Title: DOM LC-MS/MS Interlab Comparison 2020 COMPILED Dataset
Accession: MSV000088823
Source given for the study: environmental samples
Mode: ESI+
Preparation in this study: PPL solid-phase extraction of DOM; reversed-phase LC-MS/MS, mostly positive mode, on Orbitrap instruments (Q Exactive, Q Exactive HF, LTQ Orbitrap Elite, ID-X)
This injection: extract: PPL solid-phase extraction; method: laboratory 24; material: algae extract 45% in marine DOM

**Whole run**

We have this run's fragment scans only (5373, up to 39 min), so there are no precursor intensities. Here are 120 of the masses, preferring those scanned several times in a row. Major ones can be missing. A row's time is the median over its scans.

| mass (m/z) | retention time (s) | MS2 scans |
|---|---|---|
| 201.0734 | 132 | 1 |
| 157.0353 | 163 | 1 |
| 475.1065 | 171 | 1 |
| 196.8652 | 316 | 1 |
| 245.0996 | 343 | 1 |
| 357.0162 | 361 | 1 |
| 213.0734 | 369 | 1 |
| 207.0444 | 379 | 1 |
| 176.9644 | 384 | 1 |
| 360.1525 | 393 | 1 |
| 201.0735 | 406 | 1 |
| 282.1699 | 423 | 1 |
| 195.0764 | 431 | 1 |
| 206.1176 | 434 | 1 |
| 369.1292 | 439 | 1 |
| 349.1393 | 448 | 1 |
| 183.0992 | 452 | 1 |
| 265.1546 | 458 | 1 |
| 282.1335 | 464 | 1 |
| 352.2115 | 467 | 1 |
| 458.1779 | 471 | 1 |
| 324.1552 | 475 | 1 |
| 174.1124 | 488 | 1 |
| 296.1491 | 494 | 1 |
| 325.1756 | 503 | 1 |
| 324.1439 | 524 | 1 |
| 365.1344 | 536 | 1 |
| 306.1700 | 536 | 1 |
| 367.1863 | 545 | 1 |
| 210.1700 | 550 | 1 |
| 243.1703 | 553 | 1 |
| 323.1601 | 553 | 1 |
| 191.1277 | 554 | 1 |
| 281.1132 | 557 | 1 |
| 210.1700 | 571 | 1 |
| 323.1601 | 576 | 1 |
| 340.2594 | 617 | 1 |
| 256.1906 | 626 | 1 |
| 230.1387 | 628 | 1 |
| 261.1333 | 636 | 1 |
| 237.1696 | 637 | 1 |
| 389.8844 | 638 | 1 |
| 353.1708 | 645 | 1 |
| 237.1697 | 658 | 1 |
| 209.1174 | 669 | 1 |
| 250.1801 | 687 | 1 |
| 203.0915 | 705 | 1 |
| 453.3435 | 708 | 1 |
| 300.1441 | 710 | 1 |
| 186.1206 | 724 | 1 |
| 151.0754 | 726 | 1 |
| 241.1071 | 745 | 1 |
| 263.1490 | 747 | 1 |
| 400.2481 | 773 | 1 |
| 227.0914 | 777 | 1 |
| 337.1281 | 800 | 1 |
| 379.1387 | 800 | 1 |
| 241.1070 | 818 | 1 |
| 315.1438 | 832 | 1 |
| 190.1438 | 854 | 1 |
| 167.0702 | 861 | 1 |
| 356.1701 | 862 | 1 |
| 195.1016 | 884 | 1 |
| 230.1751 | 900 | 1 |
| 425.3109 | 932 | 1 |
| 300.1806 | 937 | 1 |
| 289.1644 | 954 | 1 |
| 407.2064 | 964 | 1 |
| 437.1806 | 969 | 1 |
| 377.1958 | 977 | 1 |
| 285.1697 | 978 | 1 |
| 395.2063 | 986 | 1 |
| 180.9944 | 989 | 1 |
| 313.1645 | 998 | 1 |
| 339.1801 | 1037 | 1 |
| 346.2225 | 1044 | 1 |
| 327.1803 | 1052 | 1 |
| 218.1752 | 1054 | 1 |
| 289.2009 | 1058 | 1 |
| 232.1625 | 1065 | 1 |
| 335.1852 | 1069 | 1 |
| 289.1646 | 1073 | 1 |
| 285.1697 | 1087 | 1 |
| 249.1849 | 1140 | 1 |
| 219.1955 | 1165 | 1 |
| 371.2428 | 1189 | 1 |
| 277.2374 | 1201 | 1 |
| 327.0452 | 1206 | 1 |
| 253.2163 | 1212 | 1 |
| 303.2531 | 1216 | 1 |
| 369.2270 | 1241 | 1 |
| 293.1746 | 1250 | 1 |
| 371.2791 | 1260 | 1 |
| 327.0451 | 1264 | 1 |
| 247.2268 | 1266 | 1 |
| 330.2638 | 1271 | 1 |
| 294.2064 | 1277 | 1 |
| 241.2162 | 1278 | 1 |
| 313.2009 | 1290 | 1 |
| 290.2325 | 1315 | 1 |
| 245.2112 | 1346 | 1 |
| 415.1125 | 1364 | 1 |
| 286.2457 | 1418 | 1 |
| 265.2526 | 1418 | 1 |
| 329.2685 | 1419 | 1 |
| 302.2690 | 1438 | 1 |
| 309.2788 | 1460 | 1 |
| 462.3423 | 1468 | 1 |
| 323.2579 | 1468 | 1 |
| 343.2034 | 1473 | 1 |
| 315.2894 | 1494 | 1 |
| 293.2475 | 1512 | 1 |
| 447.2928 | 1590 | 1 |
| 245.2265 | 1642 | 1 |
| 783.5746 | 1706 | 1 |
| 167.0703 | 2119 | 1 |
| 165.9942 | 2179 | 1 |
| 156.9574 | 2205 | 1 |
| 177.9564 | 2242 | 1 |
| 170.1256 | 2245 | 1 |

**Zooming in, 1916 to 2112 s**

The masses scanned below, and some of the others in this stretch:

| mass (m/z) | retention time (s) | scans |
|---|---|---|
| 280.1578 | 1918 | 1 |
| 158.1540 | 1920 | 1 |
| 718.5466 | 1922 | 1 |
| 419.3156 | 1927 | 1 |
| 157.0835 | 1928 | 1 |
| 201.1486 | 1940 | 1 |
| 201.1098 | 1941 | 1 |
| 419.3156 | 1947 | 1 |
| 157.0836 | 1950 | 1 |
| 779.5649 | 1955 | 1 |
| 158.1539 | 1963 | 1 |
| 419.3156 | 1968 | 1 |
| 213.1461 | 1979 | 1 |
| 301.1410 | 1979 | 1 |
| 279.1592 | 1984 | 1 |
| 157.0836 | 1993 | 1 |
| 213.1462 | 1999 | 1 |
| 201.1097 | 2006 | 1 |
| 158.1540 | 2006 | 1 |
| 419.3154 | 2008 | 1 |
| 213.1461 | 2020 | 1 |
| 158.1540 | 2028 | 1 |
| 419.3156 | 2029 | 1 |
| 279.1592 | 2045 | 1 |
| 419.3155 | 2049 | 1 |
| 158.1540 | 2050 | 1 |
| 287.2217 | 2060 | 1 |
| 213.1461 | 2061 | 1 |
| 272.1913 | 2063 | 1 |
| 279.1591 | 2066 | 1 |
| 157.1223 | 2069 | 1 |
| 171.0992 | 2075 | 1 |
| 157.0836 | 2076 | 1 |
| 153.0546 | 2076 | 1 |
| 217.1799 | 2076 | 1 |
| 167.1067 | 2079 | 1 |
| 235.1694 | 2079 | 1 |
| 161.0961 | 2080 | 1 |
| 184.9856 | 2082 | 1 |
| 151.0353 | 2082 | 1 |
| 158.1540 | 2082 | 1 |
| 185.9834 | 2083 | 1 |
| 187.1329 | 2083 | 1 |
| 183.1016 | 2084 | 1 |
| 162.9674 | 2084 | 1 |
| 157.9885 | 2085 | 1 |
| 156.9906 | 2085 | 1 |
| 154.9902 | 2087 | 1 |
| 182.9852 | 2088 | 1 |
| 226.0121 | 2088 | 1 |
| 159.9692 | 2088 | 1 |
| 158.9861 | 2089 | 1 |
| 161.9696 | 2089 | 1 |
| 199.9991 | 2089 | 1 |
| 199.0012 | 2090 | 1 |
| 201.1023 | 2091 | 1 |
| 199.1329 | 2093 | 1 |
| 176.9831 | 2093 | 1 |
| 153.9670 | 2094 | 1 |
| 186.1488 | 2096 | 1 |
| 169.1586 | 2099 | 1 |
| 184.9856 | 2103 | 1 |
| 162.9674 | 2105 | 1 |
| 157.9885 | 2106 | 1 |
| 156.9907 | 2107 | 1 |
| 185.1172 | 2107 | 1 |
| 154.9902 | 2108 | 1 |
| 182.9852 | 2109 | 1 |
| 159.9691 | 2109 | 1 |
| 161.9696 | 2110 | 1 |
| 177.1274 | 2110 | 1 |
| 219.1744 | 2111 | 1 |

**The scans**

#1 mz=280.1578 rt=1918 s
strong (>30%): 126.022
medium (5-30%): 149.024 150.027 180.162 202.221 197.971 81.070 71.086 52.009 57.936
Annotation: [M+H]+ of C12H25NO4S; a weak lead is Tau-C10:0, CCCCCCCCCC(=O)NCCS(=O)(=O)O or something close to it. Likely class: Fatty Acyls.
Peaks: 126.022 C2H8NO3S+; 81.070 C6H9+; 71.086 C5H11+
Chance of each structure for C12H25NO4S [M+H]+: 0.30 Tau-C10:0, CCCCCCCCCC(=O)NCCS(=O)(=O)O; 0.70 not listed

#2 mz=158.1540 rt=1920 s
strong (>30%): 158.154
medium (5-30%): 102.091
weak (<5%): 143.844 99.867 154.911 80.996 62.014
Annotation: Ion C9H20NO+, likely [M+H]+ of C9H19NO; structure open.

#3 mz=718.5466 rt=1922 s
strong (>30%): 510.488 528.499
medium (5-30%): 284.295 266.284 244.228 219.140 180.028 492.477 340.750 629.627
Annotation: Ion C39H76NO10+, likely [M+H]+ of C39H75NO10; structure open.
Peaks: 528.499 C32H66NO4+; 510.488 C32H64NO3+; 492.477 C32H62NO2+; 284.295 C18H38NO+; 266.284 C18H36N+; 244.228 C14H30NO2+; 180.028 C8H6NO4+
Chance of each structure for C39H75NO10 [M+H]+: 0.16 CCCCCCCCCCCCCCCC(O)C(COC1OC(C(=O)OC)C(O)C(O)C1O)NC(=O)C(O)CCCCCCCCCCCC; 0.84 not listed

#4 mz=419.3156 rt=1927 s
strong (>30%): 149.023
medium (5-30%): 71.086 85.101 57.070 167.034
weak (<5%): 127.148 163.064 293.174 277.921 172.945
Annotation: Formula candidates: C26H43O4+, score 0.86. Assuming C26H43O4+: fragments: 167.034 C8H7O4+, 149.023 C8H5O3+, 127.148 C9H19+, 85.101 C6H13+, 71.086 C5H11+, 57.070 C4H9+. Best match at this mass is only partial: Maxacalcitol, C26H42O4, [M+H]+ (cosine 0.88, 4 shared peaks). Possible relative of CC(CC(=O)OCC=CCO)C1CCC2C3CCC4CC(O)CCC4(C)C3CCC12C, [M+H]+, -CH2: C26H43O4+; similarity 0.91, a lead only.

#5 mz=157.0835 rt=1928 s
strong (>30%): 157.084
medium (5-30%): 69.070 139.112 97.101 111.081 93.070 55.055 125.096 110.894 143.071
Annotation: Ion formula probably C6H14NaO3+. A better scan would help confirm this.

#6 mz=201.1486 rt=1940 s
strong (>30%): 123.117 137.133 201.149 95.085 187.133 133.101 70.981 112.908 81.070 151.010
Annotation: Ion C11H21O3+, likely [M+H]+ of C11H20O3; structure open.
Peaks: 201.149 C11H21O3+ (precursor); 187.133 C10H19O3+ loss of CH2; 137.133 C10H17+ loss of CH2O2 + H2O; 133.101 C10H13+; 123.117 C9H15+ loss of C2H6O3; 95.085 C7H11+; 81.070 C6H9+

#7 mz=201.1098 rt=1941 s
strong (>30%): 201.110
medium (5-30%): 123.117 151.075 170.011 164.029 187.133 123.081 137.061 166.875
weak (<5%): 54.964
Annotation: Ion formula probably C8H18NaO4+. A better scan would help confirm this.

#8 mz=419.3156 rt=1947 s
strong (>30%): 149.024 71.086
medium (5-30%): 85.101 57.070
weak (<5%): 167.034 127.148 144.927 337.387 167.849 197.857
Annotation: Formula candidates: C26H43O4+, score 0.88. The first would be C26H42O4 as [M+H]+. Assuming C26H43O4+: fragments: 149.024 C8H5O3+, 85.101 C6H13+, 71.086 C5H11+, 57.070 C4H9+. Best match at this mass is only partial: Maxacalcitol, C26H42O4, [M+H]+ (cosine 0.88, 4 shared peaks). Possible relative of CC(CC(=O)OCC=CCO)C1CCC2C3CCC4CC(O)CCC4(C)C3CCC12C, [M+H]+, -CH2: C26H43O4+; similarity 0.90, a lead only.

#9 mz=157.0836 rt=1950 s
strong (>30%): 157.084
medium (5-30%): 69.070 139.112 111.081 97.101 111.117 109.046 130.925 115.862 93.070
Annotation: Ion formula probably C6H14NaO3+. The call may need more than this one scan.

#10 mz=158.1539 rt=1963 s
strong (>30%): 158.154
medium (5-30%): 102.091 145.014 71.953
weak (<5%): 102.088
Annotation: Ion C9H20NO+, likely [M+H]+ of C9H19NO; structure open.
Peaks: 158.154 C9H20NO+ (precursor); 102.091 C5H12NO+ loss of C4H8

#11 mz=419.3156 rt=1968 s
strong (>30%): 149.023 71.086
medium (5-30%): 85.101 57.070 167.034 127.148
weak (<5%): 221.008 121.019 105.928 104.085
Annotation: Formula candidates: C26H43O4+, score 0.88. Assuming C26H43O4+: peaks explained: 167.034 C8H7O4+, 149.023 C8H5O3+, 127.148 C9H19+, 85.101 C6H13+, 71.086 C5H11+, 57.070 C4H9+. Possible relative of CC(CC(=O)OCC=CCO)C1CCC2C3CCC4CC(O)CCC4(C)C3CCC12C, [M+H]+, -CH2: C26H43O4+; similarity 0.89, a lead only.

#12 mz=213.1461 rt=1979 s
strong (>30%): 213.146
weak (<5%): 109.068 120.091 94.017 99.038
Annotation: Ion formula C10H22NaO3+; adduct and structure open. Another ion of the same compound would help confirm this.

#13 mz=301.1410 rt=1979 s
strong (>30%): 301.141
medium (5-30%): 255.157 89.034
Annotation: Ion formula C16H22NaO4+; adduct and structure open. Another ion of the same compound would help confirm this.

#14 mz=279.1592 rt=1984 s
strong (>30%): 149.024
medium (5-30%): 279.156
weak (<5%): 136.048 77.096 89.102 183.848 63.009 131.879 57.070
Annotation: [M+H]+ of C16H22O4; a weak lead is Diisobutyl phthalate, CC(C)COC(=O)c1ccccc1C(=O)OCC(C)C or something close to it.
Peaks: 279.156 C16H23O4+ (precursor); 149.024 C8H5O3+

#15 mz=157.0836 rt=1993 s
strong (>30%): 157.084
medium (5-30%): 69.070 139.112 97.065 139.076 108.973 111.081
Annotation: Ion formula probably C6H14NaO3+. The call may need more than this one scan.

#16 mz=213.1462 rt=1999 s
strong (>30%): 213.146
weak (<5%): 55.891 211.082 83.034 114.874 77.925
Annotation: Ion formula C10H22NaO3+; adduct and structure open. Another ion of the same compound would help confirm this.

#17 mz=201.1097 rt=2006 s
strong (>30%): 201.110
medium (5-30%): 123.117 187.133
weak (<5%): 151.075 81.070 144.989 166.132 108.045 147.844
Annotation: Ion formula probably C8H18NaO4+. The call may need more than this one scan.

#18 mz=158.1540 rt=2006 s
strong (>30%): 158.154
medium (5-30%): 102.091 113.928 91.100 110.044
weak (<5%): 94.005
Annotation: Ion C9H20NO+, likely [M+H]+ of C9H19NO; structure open.

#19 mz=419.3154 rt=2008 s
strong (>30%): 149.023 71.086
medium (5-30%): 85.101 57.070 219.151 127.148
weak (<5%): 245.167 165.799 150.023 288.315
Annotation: Formula candidates: C26H43O4+, score 0.89. Assuming C26H43O4+: fragment formulas: 149.023 C8H5O3+, 127.148 C9H19+, 85.101 C6H13+, 71.086 C5H11+, 57.070 C4H9+. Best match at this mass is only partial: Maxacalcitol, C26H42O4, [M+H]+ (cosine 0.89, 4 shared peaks).

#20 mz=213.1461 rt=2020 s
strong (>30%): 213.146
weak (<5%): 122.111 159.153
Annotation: Ion formula C10H22NaO3+; adduct and structure open. Another ion of the same compound would help confirm this.

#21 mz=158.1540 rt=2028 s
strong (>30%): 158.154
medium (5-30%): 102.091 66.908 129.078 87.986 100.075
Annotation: Ion C9H20NO+, likely [M+H]+ of C9H19NO; structure open.
Peaks: 158.154 C9H20NO+ (precursor); 102.091 C5H12NO+ loss of C4H8; 100.075 C5H10NO+ loss of C4H10

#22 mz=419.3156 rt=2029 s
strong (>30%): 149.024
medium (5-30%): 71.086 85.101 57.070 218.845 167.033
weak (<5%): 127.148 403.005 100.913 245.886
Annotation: Formula candidates: C26H43O4+, score 0.81. The first would be C26H42O4 as [M+H]+. Assuming C26H43O4+: assigned ions: 167.033 C8H7O4+, 149.024 C8H5O3+, 127.148 C9H19+, 85.101 C6H13+, 71.086 C5H11+, 57.070 C4H9+. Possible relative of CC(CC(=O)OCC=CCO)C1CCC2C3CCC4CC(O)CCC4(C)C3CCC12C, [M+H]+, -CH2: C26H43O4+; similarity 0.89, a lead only.

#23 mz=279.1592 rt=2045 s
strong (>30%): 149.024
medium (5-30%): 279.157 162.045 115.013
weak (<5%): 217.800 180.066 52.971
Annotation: Ion C16H23O4+, likely [M+H]+ of C16H22O4; structure open.
Peaks: 279.157 C16H23O4+ (precursor); 149.024 C8H5O3+
Chance of each structure for C16H22O4 [M+H]+: 0.15 Dibutyl phthalate, CCCCOC(=O)c1ccccc1C(=O)OCCCC; 0.06 Octyl hydrogen phthalate, CCCCCCCCOC(=O)c1ccccc1C(=O)O; 0.05 Diisobutyl phthalate, CC(C)COC(=O)c1ccccc1C(=O)OCC(C)C; 0.74 not listed

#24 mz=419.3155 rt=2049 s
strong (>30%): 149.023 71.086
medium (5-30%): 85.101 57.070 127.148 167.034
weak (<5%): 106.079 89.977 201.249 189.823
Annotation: Formula candidates: C26H43O4+, score 0.89. Assuming C26H43O4+: fragments: 167.034 C8H7O4+, 149.023 C8H5O3+, 127.148 C9H19+, 85.101 C6H13+, 71.086 C5H11+, 57.070 C4H9+. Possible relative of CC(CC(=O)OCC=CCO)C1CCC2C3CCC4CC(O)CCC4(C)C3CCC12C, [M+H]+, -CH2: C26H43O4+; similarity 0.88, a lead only.

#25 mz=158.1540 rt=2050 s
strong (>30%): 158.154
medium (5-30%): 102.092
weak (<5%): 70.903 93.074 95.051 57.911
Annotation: Ion C9H20NO+, likely [M+H]+ of C9H19NO; structure open.
Peaks: 158.154 C9H20NO+ (precursor); 102.092 C5H12NO+ loss of C4H8

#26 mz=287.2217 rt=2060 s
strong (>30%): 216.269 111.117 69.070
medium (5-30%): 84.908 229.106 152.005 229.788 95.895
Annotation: Ion formula probably C16H31O4+.

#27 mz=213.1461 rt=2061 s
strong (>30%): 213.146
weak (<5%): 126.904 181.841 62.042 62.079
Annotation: Ion formula C10H22NaO3+; adduct and structure open. Another ion of the same compound would help confirm this.

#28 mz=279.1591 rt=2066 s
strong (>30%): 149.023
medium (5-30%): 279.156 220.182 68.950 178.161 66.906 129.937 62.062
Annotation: Ion C16H23O4+, likely [M+H]+ of C16H22O4; structure open.
Peaks: 279.156 C16H23O4+ (precursor); 149.023 C8H5O3+
Chance of each structure for C16H22O4 [M+H]+: 0.14 Dibutyl phthalate, CCCCOC(=O)c1ccccc1C(=O)OCCCC; 0.06 Octyl hydrogen phthalate, CCCCCCCCOC(=O)c1ccccc1C(=O)O; 0.05 Diisobutyl phthalate, CC(C)COC(=O)c1ccccc1C(=O)OCC(C)C; 0.75 not listed

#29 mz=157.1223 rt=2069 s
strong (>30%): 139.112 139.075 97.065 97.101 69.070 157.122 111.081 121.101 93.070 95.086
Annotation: Ion C9H17O2+, likely [M+H]+ of C9H16O2; structure open.
Peaks: 157.122 C9H17O2+ (precursor); 139.112 C9H15O+ loss of H2O; 121.101 C9H13+ loss of 2 H2O; 111.081 C7H11O+ loss of C2H6O; 97.101 C7H13+ loss of C2H4O2; 97.065 C6H9O+ loss of C3H8O; 95.086 C7H11+ loss of C2H6O2; 93.070 C7H9+; 69.070 C5H9+ loss of C4H8O2
Chance of each structure for C9H16O2 [M+H]+: 0.25 Hept-trans-2-en-1-yl acetate, CCCCC=CCOC(C)=O; 0.08 Allyl hexanoate, C=CCOC(=O)CCCCC; 0.05 hex-2-en-1-yl propanoate, CCCC=CCOC(=O)CC; 0.04 Delta-nonalactone, CCCCC1CCCC(=O)O1; 0.58 not listed

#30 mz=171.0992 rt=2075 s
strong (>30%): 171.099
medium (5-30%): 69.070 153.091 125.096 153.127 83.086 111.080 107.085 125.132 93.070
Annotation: Not annotated.

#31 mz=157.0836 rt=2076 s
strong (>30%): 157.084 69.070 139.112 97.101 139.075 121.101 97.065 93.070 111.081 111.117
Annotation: Ion C6H14NaO3+, likely [M+Na]+ of C6H14O3; structure open.

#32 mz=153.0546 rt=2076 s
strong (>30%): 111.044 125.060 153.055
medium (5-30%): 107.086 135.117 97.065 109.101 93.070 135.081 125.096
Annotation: Ion C8H9O3+, likely [M+H]+ of C8H8O3; structure open.
Peaks: 153.055 C8H9O3+ (precursor); 125.060 C7H9O2+ loss of CO; 111.044 C6H7O2+ loss of C2H2O; 97.065 C6H9O+ loss of C2O2

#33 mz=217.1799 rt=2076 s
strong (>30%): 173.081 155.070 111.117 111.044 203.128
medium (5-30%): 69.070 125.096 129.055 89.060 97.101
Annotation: Ion C12H25O3+, likely [M+H]+ of C12H24O3; structure open.

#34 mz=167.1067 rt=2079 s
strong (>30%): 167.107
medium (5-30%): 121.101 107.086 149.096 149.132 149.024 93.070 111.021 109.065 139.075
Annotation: Ion C10H15O2+, likely [M+H]+ of C10H14O2; structure open.
Peaks: 167.107 C10H15O2+ (precursor); 149.096 C10H13O+ loss of H2O; 139.075 C8H11O2+ loss of C2H4; 121.101 C9H13+ loss of CH2O2; 109.065 C7H9O+ loss of C3H6O; 107.086 C8H11+ loss of C2H4O2; 93.070 C7H9+ loss of C3H6O2

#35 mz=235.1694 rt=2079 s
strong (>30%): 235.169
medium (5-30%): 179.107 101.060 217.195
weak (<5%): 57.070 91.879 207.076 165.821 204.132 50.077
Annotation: Ion formula probably C15H23O2+. A better scan would help confirm this.
Peaks: 235.169 C15H23O2+ (precursor); 179.107 C11H15O2+ loss of C4H8; 101.060 C5H9O2+; 57.070 C4H9+

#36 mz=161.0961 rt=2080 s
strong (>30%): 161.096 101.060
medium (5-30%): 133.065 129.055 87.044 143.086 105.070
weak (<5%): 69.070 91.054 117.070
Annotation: Ion formula C11H13O+; adduct and structure open.

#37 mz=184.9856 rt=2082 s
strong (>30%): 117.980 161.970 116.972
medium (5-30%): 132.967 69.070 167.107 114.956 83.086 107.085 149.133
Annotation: Likely inorganic or metal-containing ion. A better scan would help confirm this.

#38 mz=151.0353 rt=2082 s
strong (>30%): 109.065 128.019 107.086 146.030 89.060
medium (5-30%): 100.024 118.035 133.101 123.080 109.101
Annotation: No confident match or formula.

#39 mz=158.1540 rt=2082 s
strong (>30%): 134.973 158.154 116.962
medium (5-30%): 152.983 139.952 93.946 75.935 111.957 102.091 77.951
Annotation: Ion formula C9H20NO+; adduct and structure open. A better scan would help confirm this. Some main peaks are unassigned, so the spectrum may be mixed.

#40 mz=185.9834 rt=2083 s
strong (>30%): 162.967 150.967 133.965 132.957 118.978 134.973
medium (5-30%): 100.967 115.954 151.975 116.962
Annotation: Likely inorganic or metal-containing ion.

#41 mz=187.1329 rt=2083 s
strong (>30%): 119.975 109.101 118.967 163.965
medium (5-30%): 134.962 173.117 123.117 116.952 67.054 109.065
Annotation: Ion formula probably C10H19O3+. Some main peaks are unassigned, so the spectrum may be mixed.

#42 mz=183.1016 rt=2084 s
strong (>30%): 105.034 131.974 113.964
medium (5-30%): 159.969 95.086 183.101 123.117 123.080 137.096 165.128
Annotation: Ion C10H15O3+, likely [M+H]+ of C10H14O3; structure open.
Peaks: 183.101 C10H15O3+ (precursor); 137.096 C9H13O+ loss of CH2O2; 123.080 C8H11O+ loss of C2H4O2; 105.034 C7H5O+; 95.086 C7H11+ loss of C3H4O3

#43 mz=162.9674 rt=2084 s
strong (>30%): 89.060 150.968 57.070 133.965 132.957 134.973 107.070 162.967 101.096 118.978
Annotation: Mass differences fit CO to 134.973, CH2O to 132.957, CO2 to 118.978.

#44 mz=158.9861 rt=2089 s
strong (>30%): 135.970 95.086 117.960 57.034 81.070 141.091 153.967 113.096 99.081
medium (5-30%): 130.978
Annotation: No confident match or formula.

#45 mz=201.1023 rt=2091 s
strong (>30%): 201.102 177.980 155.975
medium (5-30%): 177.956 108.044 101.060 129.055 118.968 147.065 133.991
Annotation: Low-mass fragments fit 108.044 C6H6NO+.

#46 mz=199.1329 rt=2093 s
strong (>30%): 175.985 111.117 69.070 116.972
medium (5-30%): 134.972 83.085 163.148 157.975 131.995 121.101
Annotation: Ion formula C11H19O3+; adduct and structure open.
Peaks: 121.101 C9H13+ loss of C2H6O3; 111.117 C8H15+ loss of C3H4O3; 83.085 C6H11+; 69.070 C5H9+

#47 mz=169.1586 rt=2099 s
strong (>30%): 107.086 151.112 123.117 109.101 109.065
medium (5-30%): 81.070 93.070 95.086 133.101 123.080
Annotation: Ion C11H21O+, likely [M+H]+ of C11H20O; structure open.
Peaks: 123.117 C9H15+ loss of C2H6O; 109.101 C8H13+ loss of C3H8O; 107.086 C8H11+; 95.086 C7H11+ loss of C4H10O; 81.070 C6H9+ loss of C5H12O
Chance of each structure for C11H20O [M+H]+: 0.05 4,8-Dimethylnona-3,7-dien-2-ol, CC(C)=CCCC(C)=CC(C)O; 0.05 5,7-dimethylnon-5-en-2-one, CCC(C)C=C(C)CCC(C)=O; 0.05 6,8-dimethylnon-5-en-2-one, CC(=O)CCC=C(C)CC(C)C; 0.05 5-methyldec-5-en-2-one, CCCCC=C(C)CCC(C)=O; 0.80 not listed

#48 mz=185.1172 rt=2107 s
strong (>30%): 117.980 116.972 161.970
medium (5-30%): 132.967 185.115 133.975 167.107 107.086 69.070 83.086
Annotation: Ion C10H17O3+, likely [M+H]+ of C10H16O3; structure open. Some main peaks are unassigned, so the spectrum may be mixed.

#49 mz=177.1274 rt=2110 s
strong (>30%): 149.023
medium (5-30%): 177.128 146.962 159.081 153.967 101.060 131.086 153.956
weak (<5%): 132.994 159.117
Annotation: Ion formula probably C12H17O+. The call may need more than this one scan. Some main peaks are unassigned, so the spectrum may be mixed.

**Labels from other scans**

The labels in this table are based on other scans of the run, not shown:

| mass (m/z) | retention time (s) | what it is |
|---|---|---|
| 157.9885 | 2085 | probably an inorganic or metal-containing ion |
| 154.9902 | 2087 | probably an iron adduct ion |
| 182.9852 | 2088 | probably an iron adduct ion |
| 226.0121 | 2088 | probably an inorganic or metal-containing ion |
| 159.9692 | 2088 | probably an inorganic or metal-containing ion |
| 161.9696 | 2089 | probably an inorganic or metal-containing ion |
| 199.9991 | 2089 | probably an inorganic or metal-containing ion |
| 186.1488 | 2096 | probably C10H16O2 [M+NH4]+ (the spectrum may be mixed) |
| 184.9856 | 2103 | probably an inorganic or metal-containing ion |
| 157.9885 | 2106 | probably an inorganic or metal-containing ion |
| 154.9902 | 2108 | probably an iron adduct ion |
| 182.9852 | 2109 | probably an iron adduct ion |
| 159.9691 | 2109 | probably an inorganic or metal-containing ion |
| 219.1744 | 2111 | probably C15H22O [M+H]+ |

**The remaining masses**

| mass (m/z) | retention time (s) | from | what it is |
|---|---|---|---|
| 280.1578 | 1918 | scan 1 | tentatively Tau-C10:0 or an isomer, C12H25NO4S [M+H]+ |
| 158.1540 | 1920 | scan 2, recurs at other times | probably C9H19NO [M+H]+ (perhaps background, or a peak's tail) |
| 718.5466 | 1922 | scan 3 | probably C39H75NO10 [M+H]+ |
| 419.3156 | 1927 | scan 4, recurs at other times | unknown (perhaps background, or a peak's tail) |
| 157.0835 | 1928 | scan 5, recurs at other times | tentatively C6H14NaO3+ (perhaps background, or a peak's tail) |
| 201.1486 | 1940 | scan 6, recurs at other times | probably C11H20O3 [M+H]+ (perhaps background, or a peak's tail) |
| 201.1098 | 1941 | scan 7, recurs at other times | tentatively C8H18NaO4+ (perhaps background, or a peak's tail) |
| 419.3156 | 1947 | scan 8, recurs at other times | unknown (perhaps background, or a peak's tail) |
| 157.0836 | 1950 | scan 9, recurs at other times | tentatively C6H14NaO3+ (perhaps background, or a peak's tail) |
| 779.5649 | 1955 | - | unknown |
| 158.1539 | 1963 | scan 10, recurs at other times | probably C9H19NO [M+H]+ (perhaps background, or a peak's tail) |
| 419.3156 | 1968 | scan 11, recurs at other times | unknown (perhaps background, or a peak's tail) |
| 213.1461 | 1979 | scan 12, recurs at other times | probably C10H22NaO3+ (perhaps background, or a peak's tail) |
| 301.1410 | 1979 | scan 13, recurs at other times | probably C16H22NaO4+ (perhaps background, or a peak's tail) |
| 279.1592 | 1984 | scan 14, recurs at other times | tentatively Diisobutyl phthalate or an isomer, C16H22O4 [M+H]+, usually a lab contaminant (perhaps background, or a peak's tail) |
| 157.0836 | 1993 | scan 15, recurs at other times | tentatively C6H14NaO3+ (perhaps background, or a peak's tail) |
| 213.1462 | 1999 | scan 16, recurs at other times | probably C10H22NaO3+ (perhaps background, or a peak's tail) |
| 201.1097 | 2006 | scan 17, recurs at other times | tentatively C8H18NaO4+ (perhaps background, or a peak's tail) |
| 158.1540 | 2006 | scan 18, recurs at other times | probably C9H19NO [M+H]+ (perhaps background, or a peak's tail) |
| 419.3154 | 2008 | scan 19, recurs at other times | unknown (perhaps background, or a peak's tail) |
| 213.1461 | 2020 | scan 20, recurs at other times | probably C10H22NaO3+ (perhaps background, or a peak's tail) |
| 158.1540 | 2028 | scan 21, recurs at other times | probably C9H19NO [M+H]+ (perhaps background, or a peak's tail) |
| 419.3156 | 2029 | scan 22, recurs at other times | unknown (perhaps background, or a peak's tail) |
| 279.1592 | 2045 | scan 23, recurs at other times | probably C16H22O4 [M+H]+ (perhaps background, or a peak's tail) |
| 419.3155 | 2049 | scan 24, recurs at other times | unknown (perhaps background, or a peak's tail) |
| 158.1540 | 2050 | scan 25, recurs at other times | probably C9H19NO [M+H]+ (perhaps background, or a peak's tail) |
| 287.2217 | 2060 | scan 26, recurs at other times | tentatively C16H31O4+ (perhaps background, or a peak's tail) |
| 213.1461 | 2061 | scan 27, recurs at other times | probably C10H22NaO3+ (perhaps background, or a peak's tail) |
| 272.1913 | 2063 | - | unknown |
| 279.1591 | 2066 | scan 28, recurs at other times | probably C16H22O4 [M+H]+ (perhaps background, or a peak's tail) |
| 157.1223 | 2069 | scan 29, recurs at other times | probably C9H16O2 [M+H]+ (perhaps background, or a peak's tail) |
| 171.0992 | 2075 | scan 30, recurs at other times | unknown (perhaps background, or a peak's tail) |
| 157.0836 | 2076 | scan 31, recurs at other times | probably C6H14O3 [M+Na]+ (perhaps background, or a peak's tail) |
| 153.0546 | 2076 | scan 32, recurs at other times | probably C8H8O3 [M+H]+ (perhaps background, or a peak's tail) |
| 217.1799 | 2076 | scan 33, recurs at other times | probably C12H24O3 [M+H]+ (perhaps background, or a peak's tail) |
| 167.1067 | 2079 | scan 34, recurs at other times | probably C10H14O2 [M+H]+ (perhaps background, or a peak's tail) |
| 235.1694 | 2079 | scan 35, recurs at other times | tentatively C15H23O2+ (perhaps background, or a peak's tail) |
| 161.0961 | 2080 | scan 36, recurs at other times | probably C11H13O+ (perhaps background, or a peak's tail) |
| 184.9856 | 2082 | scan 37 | probably an inorganic or metal-containing ion |
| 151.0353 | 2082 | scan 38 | unknown |
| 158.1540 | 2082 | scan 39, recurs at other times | probably C9H20NO+ (the spectrum may be mixed) (perhaps background, or a peak's tail) |
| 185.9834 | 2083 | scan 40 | probably an inorganic or metal-containing ion |
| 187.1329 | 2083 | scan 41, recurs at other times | tentatively C10H19O3+ (the spectrum may be mixed) (perhaps background, or a peak's tail) |
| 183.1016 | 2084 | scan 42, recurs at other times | probably C10H14O3 [M+H]+ (perhaps background, or a peak's tail) |
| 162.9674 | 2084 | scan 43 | unknown |
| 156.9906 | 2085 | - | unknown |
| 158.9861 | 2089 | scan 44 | unknown |
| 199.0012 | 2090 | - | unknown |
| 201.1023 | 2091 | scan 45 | unknown |
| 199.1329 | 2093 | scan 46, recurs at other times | C11H19O3+ (perhaps background, or a peak's tail) |
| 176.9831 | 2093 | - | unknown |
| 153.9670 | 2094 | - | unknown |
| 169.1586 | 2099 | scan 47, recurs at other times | probably C11H20O [M+H]+ (perhaps background, or a peak's tail) |
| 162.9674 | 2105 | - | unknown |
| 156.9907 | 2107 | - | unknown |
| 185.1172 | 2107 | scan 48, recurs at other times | probably C10H16O3 [M+H]+ (the spectrum may be mixed) (perhaps background, or a peak's tail) |
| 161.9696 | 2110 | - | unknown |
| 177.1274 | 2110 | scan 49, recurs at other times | tentatively C12H17O+ (the spectrum may be mixed) (perhaps background, or a peak's tail) |